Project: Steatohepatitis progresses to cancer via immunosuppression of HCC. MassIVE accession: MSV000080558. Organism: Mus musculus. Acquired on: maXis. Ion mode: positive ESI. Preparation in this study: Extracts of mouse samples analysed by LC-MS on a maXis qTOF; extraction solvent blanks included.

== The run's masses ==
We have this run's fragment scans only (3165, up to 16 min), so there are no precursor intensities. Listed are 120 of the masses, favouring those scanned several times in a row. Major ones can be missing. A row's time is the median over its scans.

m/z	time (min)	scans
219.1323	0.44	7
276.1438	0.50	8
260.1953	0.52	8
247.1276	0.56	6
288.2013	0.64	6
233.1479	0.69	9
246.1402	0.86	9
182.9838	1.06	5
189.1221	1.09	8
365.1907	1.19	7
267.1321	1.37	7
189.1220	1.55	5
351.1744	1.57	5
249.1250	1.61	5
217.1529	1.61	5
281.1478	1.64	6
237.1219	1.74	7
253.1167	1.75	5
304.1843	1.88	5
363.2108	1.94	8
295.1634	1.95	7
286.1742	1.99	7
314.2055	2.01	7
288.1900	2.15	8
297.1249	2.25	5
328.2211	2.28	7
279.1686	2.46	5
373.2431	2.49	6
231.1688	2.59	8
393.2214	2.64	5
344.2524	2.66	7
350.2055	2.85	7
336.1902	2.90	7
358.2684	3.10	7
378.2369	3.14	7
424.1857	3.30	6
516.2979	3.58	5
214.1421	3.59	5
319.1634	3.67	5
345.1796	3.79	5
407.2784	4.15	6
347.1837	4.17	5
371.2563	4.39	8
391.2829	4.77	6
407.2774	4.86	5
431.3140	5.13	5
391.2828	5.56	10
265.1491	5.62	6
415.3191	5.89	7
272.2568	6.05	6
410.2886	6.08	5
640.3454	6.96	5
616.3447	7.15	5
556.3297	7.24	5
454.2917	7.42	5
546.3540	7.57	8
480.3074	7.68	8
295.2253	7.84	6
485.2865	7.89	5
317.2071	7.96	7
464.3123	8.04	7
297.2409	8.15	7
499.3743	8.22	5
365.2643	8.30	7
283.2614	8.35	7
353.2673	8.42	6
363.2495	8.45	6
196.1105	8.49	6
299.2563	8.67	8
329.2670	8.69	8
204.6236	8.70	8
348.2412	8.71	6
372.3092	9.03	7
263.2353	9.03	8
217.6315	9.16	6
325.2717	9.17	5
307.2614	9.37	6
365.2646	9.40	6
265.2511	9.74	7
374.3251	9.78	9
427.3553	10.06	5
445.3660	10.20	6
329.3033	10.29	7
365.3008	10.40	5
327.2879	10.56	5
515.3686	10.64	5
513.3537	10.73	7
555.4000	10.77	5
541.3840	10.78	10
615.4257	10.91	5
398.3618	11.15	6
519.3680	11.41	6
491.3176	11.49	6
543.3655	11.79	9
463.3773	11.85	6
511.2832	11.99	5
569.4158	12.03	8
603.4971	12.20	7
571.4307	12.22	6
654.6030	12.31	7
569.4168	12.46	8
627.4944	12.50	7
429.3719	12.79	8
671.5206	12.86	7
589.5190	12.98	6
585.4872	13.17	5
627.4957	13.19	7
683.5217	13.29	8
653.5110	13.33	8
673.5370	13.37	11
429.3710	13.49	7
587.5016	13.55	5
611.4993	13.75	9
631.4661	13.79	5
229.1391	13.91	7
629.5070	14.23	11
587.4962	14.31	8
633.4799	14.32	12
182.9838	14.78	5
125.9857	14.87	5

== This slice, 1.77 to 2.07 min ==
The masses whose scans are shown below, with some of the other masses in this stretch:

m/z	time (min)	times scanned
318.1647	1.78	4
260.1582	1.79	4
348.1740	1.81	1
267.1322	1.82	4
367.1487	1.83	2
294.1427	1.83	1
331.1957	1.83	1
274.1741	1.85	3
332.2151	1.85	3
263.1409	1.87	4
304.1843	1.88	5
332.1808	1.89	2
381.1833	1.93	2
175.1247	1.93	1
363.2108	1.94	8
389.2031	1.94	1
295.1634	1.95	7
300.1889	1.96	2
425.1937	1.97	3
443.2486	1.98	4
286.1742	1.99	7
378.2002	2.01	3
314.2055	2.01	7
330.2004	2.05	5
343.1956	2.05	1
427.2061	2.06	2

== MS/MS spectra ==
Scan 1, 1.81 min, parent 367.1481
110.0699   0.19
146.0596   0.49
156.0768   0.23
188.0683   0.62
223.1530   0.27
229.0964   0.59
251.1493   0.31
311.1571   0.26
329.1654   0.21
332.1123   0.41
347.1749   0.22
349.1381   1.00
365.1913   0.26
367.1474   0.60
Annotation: [M+H]+ of C17H22N2O7; a weak lead is 1-beta-D-Glucopyranosyl-L-tryptophan, NC(Cc1cn(C2OC(CO)C(O)C(O)C2O)c2ccccc12)C(=O)O or something close to it.
Structure candidates for C17H22N2O7 [M+H]+, most likely first:
  1-beta-D-Glucopyranosyl-L-tryptophan, NC(Cc1cn(C2OC(CO)C(O)C(O)C2O)c2ccccc12)C(=O)O: 16%
  Tryptophan 2-C-mannoside, NC(Cc1c(C2OC(CO)C(O)C(O)C2O)[nH]c2ccccc12)C(=O)O: 4%
  none of these: 80%
Fragment ions:
  146.0596 C9H8NO+
  229.0964 C13H13N2O2+
  311.1571 C15H23N2O5+ (loss of C2O2)
  332.1123 C17H18NO6+ (loss of H2O + NH3)
  349.1381 C17H21N2O6+ (loss of H2O)
  367.1474 precursor

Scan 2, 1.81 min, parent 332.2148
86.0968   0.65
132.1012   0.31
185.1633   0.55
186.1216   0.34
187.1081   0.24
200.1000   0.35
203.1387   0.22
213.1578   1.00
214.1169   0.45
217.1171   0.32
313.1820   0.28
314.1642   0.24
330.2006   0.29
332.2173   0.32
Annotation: Tentative composition C15H30N3O5+.
Fragment ions:
  86.0968 C5H12N+
  132.1012 C6H14NO2+
  185.1633 C10H21N2O+
  186.1216 C8H16N3O2+
  187.1081 C8H15N2O3+
  203.1387 C9H19N2O3+
  213.1578 C11H21N2O2+
  214.1169 C9H16N3O3+
  217.1171 C9H17N2O4+
  332.2173 precursor

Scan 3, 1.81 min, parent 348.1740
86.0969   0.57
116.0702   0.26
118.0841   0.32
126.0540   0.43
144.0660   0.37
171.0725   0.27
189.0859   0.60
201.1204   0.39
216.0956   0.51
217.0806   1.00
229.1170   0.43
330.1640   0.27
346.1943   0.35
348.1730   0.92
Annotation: Tentative composition C14H26N3O7+.
Structure candidates for C14H25N3O7 [M+H]+, most likely first:
  Thr-Asp-Ile, CCC(C)C(NC(=O)C(CC(=O)O)NC(=O)C(N)C(C)O)C(=O)O: 10%
  Leu-Asp-Thr, CC(C)CC(N)C(=O)NC(CC(=O)O)C(=O)NC(C(=O)O)C(C)O: 8%
  Ile-Asp-Thr, CCC(C)C(N)C(=O)NC(CC(=O)O)C(=O)NC(C(=O)O)C(C)O: 6%
  Thr-Asp-Leu, CC(C)CC(NC(=O)C(CC(=O)O)NC(=O)C(N)C(C)O)C(=O)O: 4%
  Ser-Glu-Ile, CCC(C)C(NC(=O)C(CCC(=O)O)NC(=O)C(N)CO)C(=O)O: 4%
  none of these: 68%
Fragment ions:
  86.0969 C5H12N+
  116.0702 C5H10NO2+
  126.0540 C6H8NO2+
  144.0660 C6H10NO3+
  189.0859 C7H13N2O4+
  216.0956 C8H14N3O4+
  217.0806 C8H13N2O5+
  229.1170 C10H17N2O4+
  330.1640 C14H24N3O6+ (loss of H2O)
  348.1730 precursor

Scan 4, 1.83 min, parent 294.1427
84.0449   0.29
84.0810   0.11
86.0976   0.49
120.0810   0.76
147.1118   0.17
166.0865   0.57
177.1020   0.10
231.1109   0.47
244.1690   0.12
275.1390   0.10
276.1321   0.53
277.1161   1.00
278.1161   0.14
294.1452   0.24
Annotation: Likely formula C14H19N3O4 ([M+H]+, ion C14H20N3O4+). A better scan would help confirm this.
Structure candidates for C14H19N3O4 [M+H]+, most likely first:
  Gln-Phe, NC(=O)CCC(N)C(=O)NC(Cc1ccccc1)C(=O)O: 12%
  Phe-Gln, NC(=O)CCC(NC(=O)C(N)Cc1ccccc1)C(=O)O: 3%
  none of these: 85%
Fragment ions:
  84.0449 C4H6NO+
  84.0810 C5H10N+
  120.0810 C8H10N+
  147.1118 C6H15N2O2+
  166.0865 C9H12NO2+
  177.1020 C10H13N2O+
  231.1109 C13H15N2O2+ (loss of CH5NO2)
  276.1321 C14H18N3O3+ (loss of H2O)
  277.1161 C14H17N2O4+ (loss of NH3)
  294.1452 precursor

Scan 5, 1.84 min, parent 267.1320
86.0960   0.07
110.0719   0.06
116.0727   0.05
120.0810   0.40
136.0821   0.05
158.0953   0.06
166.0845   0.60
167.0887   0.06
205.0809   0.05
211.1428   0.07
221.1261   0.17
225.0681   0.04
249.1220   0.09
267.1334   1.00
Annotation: [M+H]+ of C13H18N2O4; a weak lead is H-Thr-Phe-OH, CC(O)C(N)C(=O)NC(Cc1ccccc1)C(=O)O or something close to it. Class: Carboxylic acids and derivatives.
Structure candidates for C13H18N2O4 [M+H]+, most likely first:
  H-Thr-Phe-OH, CC(O)C(N)C(=O)NC(Cc1ccccc1)C(=O)O: 26%
  none of these: 74%
Fragment ions:
  86.0960 C5H12N+
  120.0810 C8H10N+
  158.0953 C11H12N+
  166.0845 C9H12NO2+
  211.1428 C11H19N2O2+ (loss of C2O2)
  221.1261 C12H17N2O2+ (loss of CH2O2)
  249.1220 C13H17N2O3+ (loss of H2O)
  267.1334 precursor

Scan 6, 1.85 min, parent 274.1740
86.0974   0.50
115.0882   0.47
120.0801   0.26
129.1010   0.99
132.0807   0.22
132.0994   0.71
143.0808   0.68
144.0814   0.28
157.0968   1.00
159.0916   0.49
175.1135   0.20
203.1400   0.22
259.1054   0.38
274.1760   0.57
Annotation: Likely formula C12H23N3O4 ([M+H]+, ion C12H24N3O4+). A better scan would help confirm this.
Structure candidates for C12H23N3O4 [M+H]+, most likely first:
  Ala-Ala-Leu, CC(C)CC(NC(=O)C(C)NC(=O)C(C)N)C(=O)O: 25%
  Ala-Ala-Ile, CCC(C)C(NC(=O)C(C)NC(=O)C(C)N)C(=O)O: 6%
  none of these: 69%
Fragment ions:
  120.0801 C8H10N+
  129.1010 C6H13N2O+
  132.0807 C9H10N+
  143.0808 C6H11N2O2+
  157.0968 C7H13N2O2+
  159.0916 C10H11N2+
  203.1400 C12H17N3+•
  274.1760 precursor

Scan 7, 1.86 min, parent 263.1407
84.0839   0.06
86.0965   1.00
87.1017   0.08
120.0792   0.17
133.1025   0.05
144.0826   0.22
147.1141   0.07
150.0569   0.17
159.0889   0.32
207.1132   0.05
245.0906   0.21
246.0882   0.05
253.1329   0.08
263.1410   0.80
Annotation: [M+H]+ of C11H22N2O3S; a weak lead is Met-Leu, CSCCC(N)C(=O)NC(CC(C)C)C(=O)O or something close to it. Class: Carboxylic acids and derivatives.
Fragment ions:
  86.0965 C5H12N+
  120.0792 C8H10N+
  144.0826 C7H14NS+
  150.0569 C5H12NO2S+
  263.1410 precursor

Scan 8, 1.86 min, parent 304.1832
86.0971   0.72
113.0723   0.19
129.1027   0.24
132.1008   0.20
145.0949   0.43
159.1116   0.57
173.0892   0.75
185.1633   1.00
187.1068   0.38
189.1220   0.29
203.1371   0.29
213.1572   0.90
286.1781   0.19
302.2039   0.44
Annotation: Small ions: 86.0971 C5H12N+. Formula: undetermined. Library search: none.

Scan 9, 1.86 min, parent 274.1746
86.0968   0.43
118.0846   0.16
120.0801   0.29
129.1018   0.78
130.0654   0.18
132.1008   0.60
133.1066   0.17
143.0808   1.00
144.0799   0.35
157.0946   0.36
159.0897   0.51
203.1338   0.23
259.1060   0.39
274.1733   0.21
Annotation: Likely formula C12H23N3O4 ([M+H]+, ion C12H24N3O4+). A better scan would help confirm this.
Structure candidates for C12H23N3O4 [M+H]+, most likely first:
  Ala-Ala-Leu, CC(C)CC(NC(=O)C(C)NC(=O)C(C)N)C(=O)O: 25%
  Ala-Ala-Ile, CCC(C)C(NC(=O)C(C)NC(=O)C(C)N)C(=O)O: 6%
  none of these: 69%
Fragment ions:
  86.0968 C5H12N+
  118.0846 C5H12NO2+
  120.0801 C8H10N+
  129.1018 C6H13N2O+
  130.0654 C9H8N+
  132.1008 C6H14NO2+
  143.0808 C6H11N2O2+
  144.0799 C10H10N+
  274.1733 precursor

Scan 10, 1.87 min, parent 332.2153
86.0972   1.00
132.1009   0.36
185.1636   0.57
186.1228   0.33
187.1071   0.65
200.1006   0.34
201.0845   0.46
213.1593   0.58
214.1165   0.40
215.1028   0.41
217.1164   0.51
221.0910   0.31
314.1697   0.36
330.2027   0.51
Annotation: Tentative composition C15H30N3O5+.
Fragment ions:
  86.0972 C5H12N+
  132.1009 C6H14NO2+
  185.1636 C10H21N2O+
  186.1228 C8H16N3O2+
  187.1071 C8H15N2O3+
  200.1006 C8H14N3O3+
  201.0845 C8H13N2O4+
  213.1593 C11H21N2O2+
  214.1165 C9H16N3O3+
  215.1028 C9H15N2O4+
  217.1164 C9H17N2O4+

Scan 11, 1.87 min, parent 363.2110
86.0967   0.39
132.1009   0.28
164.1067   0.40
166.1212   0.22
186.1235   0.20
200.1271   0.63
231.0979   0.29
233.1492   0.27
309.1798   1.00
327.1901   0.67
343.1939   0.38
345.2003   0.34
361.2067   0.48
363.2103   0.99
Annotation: Likely formula C16H30N2O7 ([M+H]+, ion C16H31N2O7+). A better scan would help confirm this.
Fragment ions:
  86.0967 C5H12N+
  132.1009 C6H14NO2+
  164.1067 C10H14NO+
  166.1212 C10H16NO+
  200.1271 C10H18NO3+
  231.0979 C9H15N2O5+
  233.1492 C10H21N2O4+
  309.1798 C16H25N2O4+ (loss of 3 H2O)
  327.1901 C16H27N2O5+ (loss of 2 H2O)
  345.2003 C16H29N2O6+ (loss of H2O)

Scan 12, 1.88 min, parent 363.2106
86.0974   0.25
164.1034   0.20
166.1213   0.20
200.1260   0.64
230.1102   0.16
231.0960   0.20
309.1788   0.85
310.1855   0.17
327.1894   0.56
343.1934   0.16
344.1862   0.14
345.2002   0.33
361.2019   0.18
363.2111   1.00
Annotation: Likely formula C16H30N2O7 ([M+H]+, ion C16H31N2O7+). A better scan would help confirm this.
Fragment ions:
  166.1213 C10H16NO+
  200.1260 C10H18NO3+
  231.0960 C9H15N2O5+
  309.1788 C16H25N2O4+ (loss of 3 H2O)
  310.1855 C13H28NO7+ (loss of C3H3N)
  327.1894 C16H27N2O5+ (loss of 2 H2O)
  345.2002 C16H29N2O6+ (loss of H2O)
  363.2111 precursor

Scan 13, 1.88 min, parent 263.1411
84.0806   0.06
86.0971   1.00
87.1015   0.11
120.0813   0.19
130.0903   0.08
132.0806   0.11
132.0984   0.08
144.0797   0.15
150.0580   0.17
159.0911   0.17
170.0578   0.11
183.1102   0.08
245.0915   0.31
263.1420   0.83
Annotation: Likely formula C11H22N2O3S ([M+H]+, ion C11H23N2O3S+). Class: Carboxylic acids and derivatives.
Fragment ions:
  84.0806 C5H10N+
  86.0971 C5H12N+
  120.0813 C8H10N+
  132.0806 C9H10N+
  144.0797 C10H10N+
  150.0580 C5H12NO2S+
  159.0911 C10H11N2+
  263.1420 precursor

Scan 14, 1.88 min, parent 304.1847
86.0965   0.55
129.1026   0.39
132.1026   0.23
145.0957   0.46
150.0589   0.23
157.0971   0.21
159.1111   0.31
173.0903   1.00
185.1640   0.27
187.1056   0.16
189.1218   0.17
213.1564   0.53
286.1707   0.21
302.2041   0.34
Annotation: Small ions: 145.0957 C6H13N2O2+, 132.1026 C6H14NO2+, 86.0965 C5H12N+. Formula: undetermined. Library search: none.

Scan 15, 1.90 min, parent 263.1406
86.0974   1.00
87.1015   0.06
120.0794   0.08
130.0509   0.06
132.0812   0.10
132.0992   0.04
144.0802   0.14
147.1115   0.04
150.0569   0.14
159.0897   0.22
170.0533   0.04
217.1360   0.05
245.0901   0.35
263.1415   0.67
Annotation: Composition C11H23N2O3S+; not identified further.

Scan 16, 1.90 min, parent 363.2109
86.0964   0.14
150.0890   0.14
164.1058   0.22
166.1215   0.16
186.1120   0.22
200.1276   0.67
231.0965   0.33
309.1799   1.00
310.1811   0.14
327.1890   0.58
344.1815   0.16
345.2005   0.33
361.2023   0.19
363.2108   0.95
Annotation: Likely formula C16H30N2O7 ([M+H]+, ion C16H31N2O7+). A better scan would help confirm this.
Fragment ions:
  86.0964 C5H12N+
  164.1058 C10H14NO+
  166.1215 C10H16NO+
  186.1120 C9H16NO3+
  200.1276 C10H18NO3+
  231.0965 C9H15N2O5+
  309.1799 C16H25N2O4+ (loss of 3 H2O)
  327.1890 C16H27N2O5+ (loss of 2 H2O)
  345.2005 C16H29N2O6+ (loss of H2O)
  363.2108 precursor

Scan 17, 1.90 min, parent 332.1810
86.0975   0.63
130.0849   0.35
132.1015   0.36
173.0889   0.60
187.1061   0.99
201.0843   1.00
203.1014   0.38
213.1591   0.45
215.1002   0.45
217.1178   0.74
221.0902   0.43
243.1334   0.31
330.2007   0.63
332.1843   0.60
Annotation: Formula: undetermined. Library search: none.

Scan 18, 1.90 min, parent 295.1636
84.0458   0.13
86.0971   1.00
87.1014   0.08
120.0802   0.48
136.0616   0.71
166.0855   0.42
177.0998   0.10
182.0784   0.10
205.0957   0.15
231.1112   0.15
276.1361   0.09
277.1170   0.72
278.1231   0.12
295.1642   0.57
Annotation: [M+H]+ of C15H22N2O4; probably H-Leu-Tyr-OH, CC(C)CC(N)C(=O)NC(Cc1ccc(O)cc1)C(=O)O or a near isomer. Class: Carboxylic acids and derivatives.
Structure candidates for C15H22N2O4 [M+H]+, most likely first:
  H-Leu-Tyr-OH, CC(C)CC(N)C(=O)NC(Cc1ccc(O)cc1)C(=O)O: 20%
  Ile-Tyr, CCC(C)C(N)C(=O)NC(Cc1ccc(O)cc1)C(=O)O: 10%
  none of these: 70%
Fragment ions:
  86.0971 C5H12N+
  120.0802 C8H10N+
  136.0616 C7H8N2O+•
  166.0855 C9H12NO2+
  205.0957 C11H13N2O2+ (loss of C4H10O2)
  231.1112 C13H15N2O2+
  295.1642 precursor

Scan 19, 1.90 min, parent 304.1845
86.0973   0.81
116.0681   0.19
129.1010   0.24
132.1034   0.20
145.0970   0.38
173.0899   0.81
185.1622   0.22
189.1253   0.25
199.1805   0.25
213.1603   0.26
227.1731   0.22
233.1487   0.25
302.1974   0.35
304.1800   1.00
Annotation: Formula: undetermined. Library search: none.

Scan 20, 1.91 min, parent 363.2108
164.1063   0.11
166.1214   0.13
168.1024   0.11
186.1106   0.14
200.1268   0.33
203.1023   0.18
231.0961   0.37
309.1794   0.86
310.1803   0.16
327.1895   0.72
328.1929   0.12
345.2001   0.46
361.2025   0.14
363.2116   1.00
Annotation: Likely formula C16H30N2O7 ([M+H]+, ion C16H31N2O7+).
Fragment ions:
  164.1063 C10H14NO+
  166.1214 C10H16NO+
  168.1024 C9H14NO2+
  186.1106 C9H16NO3+
  200.1268 C10H18NO3+
  203.1023 C8H15N2O4+
  231.0961 C9H15N2O5+
  309.1794 C16H25N2O4+ (loss of 3 H2O)
  327.1895 C16H27N2O5+ (loss of 2 H2O)
  345.2001 C16H29N2O6+ (loss of H2O)
  363.2116 precursor

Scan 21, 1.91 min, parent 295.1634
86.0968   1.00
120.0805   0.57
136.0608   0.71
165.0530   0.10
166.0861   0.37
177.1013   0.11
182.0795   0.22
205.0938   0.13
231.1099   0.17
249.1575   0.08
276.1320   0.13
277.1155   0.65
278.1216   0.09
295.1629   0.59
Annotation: [M+H]+ of C15H22N2O4; probably H-Leu-Tyr-OH, CC(C)CC(N)C(=O)NC(Cc1ccc(O)cc1)C(=O)O or a near isomer. Class: Carboxylic acids and derivatives.
Structure candidates for C15H22N2O4 [M+H]+, most likely first:
  H-Leu-Tyr-OH, CC(C)CC(N)C(=O)NC(Cc1ccc(O)cc1)C(=O)O: 20%
  Ile-Tyr, CCC(C)C(N)C(=O)NC(Cc1ccc(O)cc1)C(=O)O: 10%
  none of these: 70%
Fragment ions:
  86.0968 C5H12N+
  120.0805 C8H10N+
  136.0608 C4H10NO4+
  165.0530 C9H9O3+
  166.0861 C9H12NO2+
  177.1013 C10H13N2O+
  182.0795 C9H12NO3+
  249.1575 C14H21N2O2+ (loss of CH2O2)
  295.1629 precursor

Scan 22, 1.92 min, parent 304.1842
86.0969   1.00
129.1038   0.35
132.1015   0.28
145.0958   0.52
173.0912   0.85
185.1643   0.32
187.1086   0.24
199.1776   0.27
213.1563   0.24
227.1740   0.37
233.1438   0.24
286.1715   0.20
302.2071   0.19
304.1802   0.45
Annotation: Likely formula C13H25N3O5 ([M+H]+, ion C13H26N3O5+). A better scan would help confirm this.
Fragment ions:
  86.0969 C5H12N+
  132.1015 C6H14NO2+
  145.0958 C6H13N2O2+
  173.0912 C7H13N2O3+
  185.1643 C10H21N2O+
  187.1086 C11H13N3+•
  227.1740 C12H23N2O2+ (loss of CH3NO3)

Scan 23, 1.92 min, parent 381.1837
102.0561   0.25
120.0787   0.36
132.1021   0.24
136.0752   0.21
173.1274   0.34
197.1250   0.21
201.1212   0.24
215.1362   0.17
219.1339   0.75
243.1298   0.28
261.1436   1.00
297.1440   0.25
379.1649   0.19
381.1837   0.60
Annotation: Likely formula C15H28N2O9 ([M+H]+, ion C15H29N2O9+). A better scan would help confirm this.
Fragment ions:
  132.1021 C6H14NO2+
  136.0752 C8H10NO+
  173.1274 C8H17N2O2+
  201.1212 C9H17N2O3+
  219.1339 C9H19N2O4+
  261.1436 C11H21N2O5+
  297.1440 C14H21N2O5+
  381.1837 precursor

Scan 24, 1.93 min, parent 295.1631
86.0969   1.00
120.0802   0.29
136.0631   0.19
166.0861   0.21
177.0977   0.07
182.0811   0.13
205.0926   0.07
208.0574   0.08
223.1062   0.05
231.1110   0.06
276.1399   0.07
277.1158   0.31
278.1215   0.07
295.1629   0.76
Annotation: [M+H]+ of C15H22N2O4; probably H-Leu-Tyr-OH, CC(C)CC(N)C(=O)NC(Cc1ccc(O)cc1)C(=O)O or a near isomer. Class: Carboxylic acids and derivatives.
Structure candidates for C15H22N2O4 [M+H]+, most likely first:
  H-Leu-Tyr-OH, CC(C)CC(N)C(=O)NC(Cc1ccc(O)cc1)C(=O)O: 20%
  Ile-Tyr, CCC(C)C(N)C(=O)NC(Cc1ccc(O)cc1)C(=O)O: 10%
  none of these: 70%
Fragment ions:
  86.0969 C5H12N+
  120.0802 C8H10N+
  136.0631 C7H8N2O+•
  166.0861 C9H12NO2+
  182.0811 C9H12NO3+
  223.1062 C11H15N2O3+ (loss of C4H8O)
  231.1110 C13H15N2O2+
  295.1629 precursor

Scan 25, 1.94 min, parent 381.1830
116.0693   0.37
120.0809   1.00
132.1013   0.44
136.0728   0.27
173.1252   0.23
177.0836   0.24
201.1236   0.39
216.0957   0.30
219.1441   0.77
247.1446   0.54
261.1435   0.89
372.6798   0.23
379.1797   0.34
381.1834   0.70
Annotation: Likely formula C15H28N2O9 ([M+H]+, ion C15H29N2O9+). A better scan would help confirm this.
Fragment ions:
  116.0693 C5H10NO2+
  120.0809 C8H10N+
  132.1013 C6H14NO2+
  201.1236 C9H17N2O3+
  247.1446 C14H19N2O2+
  261.1435 C11H21N2O5+
  381.1834 precursor

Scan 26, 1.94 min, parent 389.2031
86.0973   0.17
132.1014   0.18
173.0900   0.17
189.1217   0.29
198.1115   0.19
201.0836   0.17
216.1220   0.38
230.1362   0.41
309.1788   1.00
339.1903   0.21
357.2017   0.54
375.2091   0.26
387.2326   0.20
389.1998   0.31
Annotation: Likely formula C16H28N4O7 ([M+H]+, ion C16H29N4O7+). A better scan would help confirm this.
Fragment ions:
  86.0973 C5H12N+
  132.1014 C6H14NO2+
  173.0900 C7H13N2O3+
  189.1217 C8H17N2O3+
  198.1115 C10H16NO3+
  216.1220 C10H18NO4+
  389.1998 precursor

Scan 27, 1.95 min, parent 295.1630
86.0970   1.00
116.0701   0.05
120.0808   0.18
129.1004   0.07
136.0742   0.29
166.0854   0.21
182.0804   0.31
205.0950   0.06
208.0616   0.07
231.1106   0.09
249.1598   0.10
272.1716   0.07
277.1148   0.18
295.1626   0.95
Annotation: [M+H]+ of C15H22N2O4; a weak lead is H-Leu-Tyr-OH, CC(C)CC(N)C(=O)NC(Cc1ccc(O)cc1)C(=O)O or something close to it. Class: Carboxylic acids and derivatives.
Fragment ions:
  86.0970 C5H12N+
  116.0701 C5H10NO2+
  120.0808 C8H10N+
  136.0742 C8H10NO+
  166.0854 C9H12NO2+
  182.0804 C9H12NO3+
  205.0950 C11H13N2O2+ (loss of C4H10O2)
  231.1106 C13H15N2O2+
  249.1598 C14H21N2O2+ (loss of CH2O2)
  295.1626 precursor

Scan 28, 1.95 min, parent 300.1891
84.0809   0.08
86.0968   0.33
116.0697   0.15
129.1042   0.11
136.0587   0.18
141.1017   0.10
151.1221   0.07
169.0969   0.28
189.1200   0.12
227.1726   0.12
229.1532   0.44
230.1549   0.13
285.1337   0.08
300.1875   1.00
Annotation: Small ions: 151.1221 C9H15N2+, 116.0697 C5H10NO2+, 86.0968 C5H12N+, 84.0809 C5H10N+. Formula: undetermined. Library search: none.

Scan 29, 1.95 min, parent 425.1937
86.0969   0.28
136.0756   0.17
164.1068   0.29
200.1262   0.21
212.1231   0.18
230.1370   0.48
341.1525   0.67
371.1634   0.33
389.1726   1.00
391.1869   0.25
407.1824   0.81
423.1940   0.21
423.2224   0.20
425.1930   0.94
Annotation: Precursor loses H2O to 407.1824, 2 H2O to 389.1726, 3 H2O to 371.1634. Small ions: 86.0969 C5H12N+. Formula: undetermined. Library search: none.

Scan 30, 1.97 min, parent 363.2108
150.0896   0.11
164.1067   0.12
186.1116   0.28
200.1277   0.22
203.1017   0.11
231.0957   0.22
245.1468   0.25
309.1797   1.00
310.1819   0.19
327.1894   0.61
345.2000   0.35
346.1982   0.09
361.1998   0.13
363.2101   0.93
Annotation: Likely formula C16H30N2O7 ([M+H]+, ion C16H31N2O7+).
Fragment ions:
  150.0896 C9H12NO+
  164.1067 C10H14NO+
  186.1116 C9H16NO3+
  200.1277 C10H18NO3+
  203.1017 C8H15N2O4+
  231.0957 C9H15N2O5+
  245.1468 C11H21N2O4+
  309.1797 C16H25N2O4+ (loss of 3 H2O)
  327.1894 C16H27N2O5+ (loss of 2 H2O)
  345.2000 C16H29N2O6+ (loss of H2O)
  363.2101 precursor

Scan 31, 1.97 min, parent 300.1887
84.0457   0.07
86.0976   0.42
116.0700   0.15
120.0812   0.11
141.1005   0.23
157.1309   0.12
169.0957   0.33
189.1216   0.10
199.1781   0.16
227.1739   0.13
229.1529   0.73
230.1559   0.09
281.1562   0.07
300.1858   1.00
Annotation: Small ions: 116.0700 C5H10NO2+. Formula: undetermined. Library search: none.

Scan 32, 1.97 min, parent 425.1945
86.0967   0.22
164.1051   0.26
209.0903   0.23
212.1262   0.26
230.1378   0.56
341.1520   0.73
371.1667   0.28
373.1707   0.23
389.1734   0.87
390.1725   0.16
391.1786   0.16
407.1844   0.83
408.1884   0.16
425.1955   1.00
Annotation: Precursor loses H2O to 407.1844, 2 H2O to 389.1734. Small ions: 86.0967 C5H12N+. Formula: undetermined. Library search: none.

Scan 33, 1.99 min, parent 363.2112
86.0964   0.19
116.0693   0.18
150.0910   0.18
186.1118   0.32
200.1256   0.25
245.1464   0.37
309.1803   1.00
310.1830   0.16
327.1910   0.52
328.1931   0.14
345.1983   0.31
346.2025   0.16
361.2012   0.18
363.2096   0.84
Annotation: Likely formula C16H30N2O7 ([M+H]+, ion C16H31N2O7+).
Fragment ions:
  86.0964 C5H12N+
  116.0693 C5H10NO2+
  150.0910 C9H12NO+
  186.1118 C9H16NO3+
  309.1803 C16H25N2O4+ (loss of 3 H2O)
  327.1910 C16H27N2O5+ (loss of 2 H2O)
  345.1983 C16H29N2O6+ (loss of H2O)
  363.2096 precursor

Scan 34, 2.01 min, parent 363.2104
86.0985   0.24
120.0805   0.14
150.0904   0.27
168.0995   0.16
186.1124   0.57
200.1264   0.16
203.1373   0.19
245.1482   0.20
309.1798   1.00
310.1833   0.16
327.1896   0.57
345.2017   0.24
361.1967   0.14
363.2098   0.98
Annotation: Likely formula C16H30N2O7 ([M+H]+, ion C16H31N2O7+).
Fragment ions:
  120.0805 C8H10N+
  150.0904 C9H12NO+
  186.1124 C9H16NO3+
  200.1264 C10H18NO3+
  203.1373 C9H19N2O3+
  245.1482 C11H21N2O4+
  309.1798 C16H25N2O4+ (loss of 3 H2O)
  327.1896 C16H27N2O5+ (loss of 2 H2O)
  345.2017 C16H29N2O6+ (loss of H2O)
  363.2098 precursor

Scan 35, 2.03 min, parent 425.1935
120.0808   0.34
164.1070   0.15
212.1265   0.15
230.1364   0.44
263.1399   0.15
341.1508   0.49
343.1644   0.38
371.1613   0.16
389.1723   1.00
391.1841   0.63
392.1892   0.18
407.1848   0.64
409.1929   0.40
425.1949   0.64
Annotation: Precursor loses H2O to 407.1848, 2 H2O to 389.1723, 3 H2O to 371.1613, C6H10O5 to 263.1399. Small ions: 164.1070 C10H14NO+, 120.0808 C8H10N+. Formula: undetermined. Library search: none.

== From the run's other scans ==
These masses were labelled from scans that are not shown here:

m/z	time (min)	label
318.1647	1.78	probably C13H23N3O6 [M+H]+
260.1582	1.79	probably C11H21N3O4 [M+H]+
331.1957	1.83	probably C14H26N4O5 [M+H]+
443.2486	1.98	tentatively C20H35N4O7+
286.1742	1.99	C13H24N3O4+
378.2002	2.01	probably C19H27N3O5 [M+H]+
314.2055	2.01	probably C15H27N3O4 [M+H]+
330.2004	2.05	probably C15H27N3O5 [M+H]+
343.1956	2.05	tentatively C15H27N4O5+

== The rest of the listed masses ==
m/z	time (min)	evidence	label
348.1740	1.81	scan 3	tentatively C14H26N3O7+
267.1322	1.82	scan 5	tentatively H-Thr-Phe-OH or an isomer, C13H18N2O4 [M+H]+
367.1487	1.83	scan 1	tentatively 1-beta-D-Glucopyranosyl-L-tryptophan or an isomer, C17H22N2O7 [M+H]+
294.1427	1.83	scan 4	probably C14H19N3O4 [M+H]+
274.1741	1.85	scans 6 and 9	probably C12H23N3O4 [M+H]+
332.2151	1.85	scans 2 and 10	tentatively C15H30N3O5+
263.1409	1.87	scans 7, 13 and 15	tentatively Met-Leu or an isomer, C11H22N2O3S [M+H]+
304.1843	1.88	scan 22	probably C13H25N3O5 [M+H]+
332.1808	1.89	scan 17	no label
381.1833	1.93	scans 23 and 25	probably C15H28N2O9 [M+H]+
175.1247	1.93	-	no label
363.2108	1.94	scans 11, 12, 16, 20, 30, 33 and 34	probably C16H30N2O7 [M+H]+
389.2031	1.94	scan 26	probably C16H28N4O7 [M+H]+
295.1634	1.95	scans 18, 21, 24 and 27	likely H-Leu-Tyr-OH or an isomer, C15H22N2O4 [M+H]+
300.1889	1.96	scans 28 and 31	no label
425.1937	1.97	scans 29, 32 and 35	no label
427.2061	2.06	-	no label